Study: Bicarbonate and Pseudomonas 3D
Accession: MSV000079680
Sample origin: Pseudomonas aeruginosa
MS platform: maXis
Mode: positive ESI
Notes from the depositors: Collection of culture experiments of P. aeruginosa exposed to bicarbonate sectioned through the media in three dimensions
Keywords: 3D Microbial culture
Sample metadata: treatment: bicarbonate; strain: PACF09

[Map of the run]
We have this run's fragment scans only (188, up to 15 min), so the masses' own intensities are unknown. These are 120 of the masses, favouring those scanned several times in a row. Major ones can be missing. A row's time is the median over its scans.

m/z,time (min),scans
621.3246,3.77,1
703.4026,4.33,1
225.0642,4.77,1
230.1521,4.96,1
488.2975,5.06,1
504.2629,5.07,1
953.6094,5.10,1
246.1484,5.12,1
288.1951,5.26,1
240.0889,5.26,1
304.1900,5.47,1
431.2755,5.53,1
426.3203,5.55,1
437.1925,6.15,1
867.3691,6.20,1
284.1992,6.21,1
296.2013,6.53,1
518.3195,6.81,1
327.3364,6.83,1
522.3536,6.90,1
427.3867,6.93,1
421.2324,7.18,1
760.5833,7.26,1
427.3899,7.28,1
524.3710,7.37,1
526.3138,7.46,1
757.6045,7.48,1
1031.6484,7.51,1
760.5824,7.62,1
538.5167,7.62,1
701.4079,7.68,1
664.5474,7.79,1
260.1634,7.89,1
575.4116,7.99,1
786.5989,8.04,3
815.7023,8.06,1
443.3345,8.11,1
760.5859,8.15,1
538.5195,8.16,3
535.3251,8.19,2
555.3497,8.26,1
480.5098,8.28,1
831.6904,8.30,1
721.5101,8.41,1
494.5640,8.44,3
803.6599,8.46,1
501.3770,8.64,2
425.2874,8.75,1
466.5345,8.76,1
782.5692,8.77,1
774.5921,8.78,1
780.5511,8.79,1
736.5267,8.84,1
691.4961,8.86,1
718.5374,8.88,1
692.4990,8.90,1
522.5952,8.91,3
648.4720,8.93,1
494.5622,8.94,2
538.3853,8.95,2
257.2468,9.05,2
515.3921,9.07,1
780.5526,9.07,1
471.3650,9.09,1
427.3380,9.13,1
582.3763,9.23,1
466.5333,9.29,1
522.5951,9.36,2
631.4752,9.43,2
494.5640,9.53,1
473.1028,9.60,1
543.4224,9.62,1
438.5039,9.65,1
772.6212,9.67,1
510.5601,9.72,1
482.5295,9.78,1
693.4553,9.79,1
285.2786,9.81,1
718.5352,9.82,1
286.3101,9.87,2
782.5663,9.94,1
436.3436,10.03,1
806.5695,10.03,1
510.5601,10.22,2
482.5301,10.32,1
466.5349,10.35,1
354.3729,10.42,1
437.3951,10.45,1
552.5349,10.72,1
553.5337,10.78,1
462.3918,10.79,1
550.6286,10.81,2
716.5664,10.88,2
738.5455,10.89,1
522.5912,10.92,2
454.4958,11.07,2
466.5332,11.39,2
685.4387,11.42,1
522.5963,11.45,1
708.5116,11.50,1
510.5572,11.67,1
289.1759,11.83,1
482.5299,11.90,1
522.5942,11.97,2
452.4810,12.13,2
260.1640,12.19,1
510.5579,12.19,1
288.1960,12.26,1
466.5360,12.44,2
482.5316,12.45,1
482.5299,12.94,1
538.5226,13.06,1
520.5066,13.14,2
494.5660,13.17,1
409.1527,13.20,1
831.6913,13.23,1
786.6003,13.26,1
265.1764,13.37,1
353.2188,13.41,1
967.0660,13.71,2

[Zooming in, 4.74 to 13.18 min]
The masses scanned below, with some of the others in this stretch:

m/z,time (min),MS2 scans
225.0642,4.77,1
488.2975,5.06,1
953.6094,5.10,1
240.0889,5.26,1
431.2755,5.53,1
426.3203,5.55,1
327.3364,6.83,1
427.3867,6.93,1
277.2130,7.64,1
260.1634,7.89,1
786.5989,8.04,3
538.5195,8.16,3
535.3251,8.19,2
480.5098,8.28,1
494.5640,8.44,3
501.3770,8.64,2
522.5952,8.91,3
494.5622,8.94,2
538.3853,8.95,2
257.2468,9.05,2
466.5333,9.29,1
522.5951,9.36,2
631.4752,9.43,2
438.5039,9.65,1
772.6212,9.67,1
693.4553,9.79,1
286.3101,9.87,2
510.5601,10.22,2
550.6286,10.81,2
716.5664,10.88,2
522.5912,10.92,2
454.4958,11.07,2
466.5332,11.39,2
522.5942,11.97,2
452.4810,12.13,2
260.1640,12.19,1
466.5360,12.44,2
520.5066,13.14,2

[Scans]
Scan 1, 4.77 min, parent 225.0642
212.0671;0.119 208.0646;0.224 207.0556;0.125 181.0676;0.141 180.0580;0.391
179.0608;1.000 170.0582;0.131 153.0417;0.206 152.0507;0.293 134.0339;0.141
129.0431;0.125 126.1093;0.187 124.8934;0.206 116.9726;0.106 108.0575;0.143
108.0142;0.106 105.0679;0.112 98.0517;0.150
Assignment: Tentatively phenazine-1-carboxylic acid, O=C(O)c1cccc2nc3ccccc3nc12 (C13H8N2O2, [M+H]+).

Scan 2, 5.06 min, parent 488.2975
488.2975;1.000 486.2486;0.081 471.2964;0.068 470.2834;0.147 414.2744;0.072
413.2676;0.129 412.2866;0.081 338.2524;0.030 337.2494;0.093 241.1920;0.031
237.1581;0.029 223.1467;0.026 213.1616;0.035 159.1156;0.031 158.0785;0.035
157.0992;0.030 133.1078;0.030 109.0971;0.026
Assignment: [M+Na]+ of C26H43NO6: glycocholic acid, CC(CCC(=O)NCC(=O)O)C1CCC2C3C(O)CC4CC(O)CCC4(C)C3CC(O)C12C, or an isomer much like it. Class: Steroids and steroid derivatives.
Peak assignments:
  158.0785 C5H13NNaO3+
  159.1156 C12H15+
  412.2866 C26H38NO3+
  470.2834 C26H41NNaO5+ loss of H2O
  471.2964 C26H42NNaO5+•
  488.2975 precursor
Ranked candidates for C26H43NO6 [M+Na]+:
  0.27 glycocholic acid, CC(CCC(=O)NCC(=O)O)C1CCC2C3C(O)CC4CC(O)CCC4(C)C3CC(O)C12C
  0.08 CC(CCC(=O)NCC(=O)O)C1CCC2C3(O)CCC4CC(O)CCC4(C)C3CC(O)C12C
  0.04 CC(CCC(=O)NCC(=O)O)C1CCC2C3CC(O)C4CC(O)CCC4(C)C3CC(O)C12C
  0.04 glycohyocholic acid, CC(CCC(=O)NCC(=O)O)C1CCC2C3C(O)C(O)C4CC(O)CCC4(C)C3CCC12C
  0.57 not listed

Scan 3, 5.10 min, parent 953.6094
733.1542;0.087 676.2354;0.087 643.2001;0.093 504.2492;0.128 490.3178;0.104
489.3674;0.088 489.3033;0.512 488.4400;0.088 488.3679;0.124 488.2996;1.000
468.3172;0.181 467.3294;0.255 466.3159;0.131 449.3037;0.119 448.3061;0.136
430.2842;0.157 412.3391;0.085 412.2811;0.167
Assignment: Appears at about the same time as scan 2, and together they fit one molecule, C26H43NO6, as [M+Na]+ there and [2M+Na]+ here. That would make the ion C52H86N2NaO12+.
Peak assignments:
  468.3172 C22H46NO9+
  488.3679 C28H51NNaO4+
  488.4400 C30H59NNaO2+
  490.3178 C28H44NO6+

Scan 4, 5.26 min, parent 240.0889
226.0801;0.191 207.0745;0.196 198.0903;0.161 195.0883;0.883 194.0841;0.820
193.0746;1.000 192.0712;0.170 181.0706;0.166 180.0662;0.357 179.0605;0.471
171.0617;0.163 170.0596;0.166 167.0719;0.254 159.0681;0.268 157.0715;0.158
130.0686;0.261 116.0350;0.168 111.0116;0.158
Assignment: Losses from the precursor: CH2O2 to 194.0841, C2H4O2 to 180.0662.

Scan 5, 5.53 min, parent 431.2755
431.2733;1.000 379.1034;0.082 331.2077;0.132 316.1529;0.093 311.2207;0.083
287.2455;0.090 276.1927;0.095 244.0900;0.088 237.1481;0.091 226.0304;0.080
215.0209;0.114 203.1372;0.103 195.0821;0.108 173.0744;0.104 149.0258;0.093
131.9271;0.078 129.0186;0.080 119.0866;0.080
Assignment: Tentative composition C24H40NaO5+. This ion alone may not settle the call.

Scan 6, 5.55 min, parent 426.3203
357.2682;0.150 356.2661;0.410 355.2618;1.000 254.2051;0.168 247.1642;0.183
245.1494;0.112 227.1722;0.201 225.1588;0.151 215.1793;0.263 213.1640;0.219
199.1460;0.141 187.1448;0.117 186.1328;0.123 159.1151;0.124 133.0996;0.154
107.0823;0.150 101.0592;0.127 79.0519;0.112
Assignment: Likely cholic acid, CC(CCC(=O)O)C1CCC2C3C(O)CC4CC(O)CCC4(C)C3CC(O)C12C or a close isomer (C24H40O5, [M+NH4]+). Much of the strong signal is not assigned to this ion.

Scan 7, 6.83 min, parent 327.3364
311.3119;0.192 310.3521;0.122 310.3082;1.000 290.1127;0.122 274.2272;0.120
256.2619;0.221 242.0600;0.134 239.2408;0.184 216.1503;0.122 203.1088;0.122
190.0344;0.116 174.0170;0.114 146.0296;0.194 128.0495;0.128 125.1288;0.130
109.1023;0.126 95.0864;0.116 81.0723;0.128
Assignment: Ion C20H43N2O+, likely [M+H]+ of C20H42N2O; structure open. Much of the strong signal is not assigned to this ion.

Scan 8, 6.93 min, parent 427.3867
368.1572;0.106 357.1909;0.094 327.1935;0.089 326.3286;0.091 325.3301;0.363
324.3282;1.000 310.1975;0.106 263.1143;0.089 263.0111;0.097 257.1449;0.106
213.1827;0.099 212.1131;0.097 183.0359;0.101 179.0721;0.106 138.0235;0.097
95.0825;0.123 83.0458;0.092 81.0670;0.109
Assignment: Tentative composition C25H51N2O3+. A better scan would help confirm this.

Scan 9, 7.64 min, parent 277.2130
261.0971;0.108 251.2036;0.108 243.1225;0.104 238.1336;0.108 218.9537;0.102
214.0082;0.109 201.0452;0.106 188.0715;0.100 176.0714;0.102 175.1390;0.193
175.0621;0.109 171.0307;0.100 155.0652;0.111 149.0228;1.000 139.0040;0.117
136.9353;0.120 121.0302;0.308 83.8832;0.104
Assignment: Unknown.

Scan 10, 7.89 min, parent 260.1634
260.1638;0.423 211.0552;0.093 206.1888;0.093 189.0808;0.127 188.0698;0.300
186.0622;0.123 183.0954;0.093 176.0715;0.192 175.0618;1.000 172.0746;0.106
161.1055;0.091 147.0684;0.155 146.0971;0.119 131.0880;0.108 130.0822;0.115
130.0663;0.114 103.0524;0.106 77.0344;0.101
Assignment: Tentatively 2-heptyl-3-hydroxy-4(1H)-Quinolone, CCCCCCCc1nc2ccccc2c(O)c1O or a related isomer (C16H21NO2, [M+H]+).
Peak assignments:
  146.0971 C10H12N+
  147.0684 C9H9NO+•
  172.0746 C11H10NO+ loss of C5H12O
  175.0618 C10H9NO2+•
  176.0715 C10H10NO2+ loss of C6H12
  188.0698 C11H10NO2+ loss of C5H12
  260.1638 precursor
Ranked candidates for C16H21NO2 [M+H]+:
  0.43 2-heptyl-3-hydroxy-4(1H)-Quinolone, CCCCCCCc1nc2ccccc2c(O)c1O
  0.57 not listed

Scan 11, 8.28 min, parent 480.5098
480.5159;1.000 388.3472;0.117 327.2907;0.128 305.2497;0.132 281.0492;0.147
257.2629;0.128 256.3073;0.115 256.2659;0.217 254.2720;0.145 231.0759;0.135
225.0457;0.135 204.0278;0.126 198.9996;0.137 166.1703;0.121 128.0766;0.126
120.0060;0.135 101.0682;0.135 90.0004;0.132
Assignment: Tentative composition C32H66NO+. A better scan would help confirm this. Much of the strong signal is not assigned to this ion.

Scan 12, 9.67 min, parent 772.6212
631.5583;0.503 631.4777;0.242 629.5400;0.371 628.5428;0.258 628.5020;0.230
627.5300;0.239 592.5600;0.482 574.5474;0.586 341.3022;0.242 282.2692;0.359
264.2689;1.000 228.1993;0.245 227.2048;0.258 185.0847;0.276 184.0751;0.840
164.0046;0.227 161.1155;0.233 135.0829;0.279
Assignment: Tentatively the lipid PC O-36:2 (C44H86NO7P, [M+H]+).
Peak assignments:
  184.0751 C12H10NO+
  264.2689 C18H34N+
  341.3022 C21H41O3+
  628.5020 C36H71NO5P+
  628.5428 C37H75NO4P+

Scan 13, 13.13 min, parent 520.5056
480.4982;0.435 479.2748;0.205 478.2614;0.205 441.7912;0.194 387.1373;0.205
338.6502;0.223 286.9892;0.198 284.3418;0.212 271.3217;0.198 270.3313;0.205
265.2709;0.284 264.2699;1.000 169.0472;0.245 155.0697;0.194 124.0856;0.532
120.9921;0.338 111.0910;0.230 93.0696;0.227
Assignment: Tentative composition C34H66NO2+. A better scan would help confirm this. Much of the strong signal is not assigned to this ion.

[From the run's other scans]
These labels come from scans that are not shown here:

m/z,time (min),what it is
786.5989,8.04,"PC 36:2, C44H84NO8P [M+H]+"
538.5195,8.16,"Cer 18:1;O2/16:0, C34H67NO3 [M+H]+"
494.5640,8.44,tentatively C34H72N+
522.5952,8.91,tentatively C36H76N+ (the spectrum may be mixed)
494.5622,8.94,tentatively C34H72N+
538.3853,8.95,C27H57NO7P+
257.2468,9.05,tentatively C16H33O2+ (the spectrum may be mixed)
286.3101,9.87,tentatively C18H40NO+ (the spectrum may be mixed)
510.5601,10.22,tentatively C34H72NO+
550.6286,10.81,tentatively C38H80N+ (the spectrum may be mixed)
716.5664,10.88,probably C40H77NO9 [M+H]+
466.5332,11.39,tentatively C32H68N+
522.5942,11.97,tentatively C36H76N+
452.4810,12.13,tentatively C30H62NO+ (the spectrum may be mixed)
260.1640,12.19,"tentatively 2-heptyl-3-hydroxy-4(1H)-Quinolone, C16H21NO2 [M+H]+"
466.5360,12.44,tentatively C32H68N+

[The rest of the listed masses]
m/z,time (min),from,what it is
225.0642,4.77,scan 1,"tentatively phenazine-1-carboxylic acid, C13H8N2O2 [M+H]+"
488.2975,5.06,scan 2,"glycocholic acid or an isomer, C26H43NO6 [M+Na]+"
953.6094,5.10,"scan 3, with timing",probably [2M+Na]+ of the molecule that gives 488.2975 (glycocholic acid or an isomer)
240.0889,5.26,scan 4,unknown
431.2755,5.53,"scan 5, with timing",probably [M+Na]+ of the molecule that gives 426.3203 (likely cholic acid or an isomer)
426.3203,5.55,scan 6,"likely cholic acid or an isomer, C24H40O5 [M+NH4]+ (the spectrum may be mixed)"
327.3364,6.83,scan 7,probably C20H42N2O [M+H]+ (the spectrum may be mixed)
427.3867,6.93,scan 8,tentatively C25H51N2O3+
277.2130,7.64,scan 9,unknown
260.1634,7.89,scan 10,"tentatively 2-heptyl-3-hydroxy-4(1H)-Quinolone or an isomer, C16H21NO2 [M+H]+"
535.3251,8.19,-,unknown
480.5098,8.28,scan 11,tentatively C32H66NO+ (the spectrum may be mixed)
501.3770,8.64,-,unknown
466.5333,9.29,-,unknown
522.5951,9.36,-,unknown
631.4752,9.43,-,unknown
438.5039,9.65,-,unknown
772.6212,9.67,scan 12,"tentatively PC O-36:2, C44H86NO7P [M+H]+"
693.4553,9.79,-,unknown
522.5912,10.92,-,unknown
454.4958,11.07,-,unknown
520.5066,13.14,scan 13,tentatively C34H66NO2+ (the spectrum may be mixed)

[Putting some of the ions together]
- At 5.06 min, 2 masses probably come from one molecule, glycocholic acid or an isomer (C26H43NO6): 488.2975 [M+Na]+ and 953.6094 [2M+Na]+.
- At 5.55 min, 2 masses probably come from one molecule, likely cholic acid or an isomer (C24H40O5): 426.3203 [M+NH4]+ and 431.2755 [M+Na]+.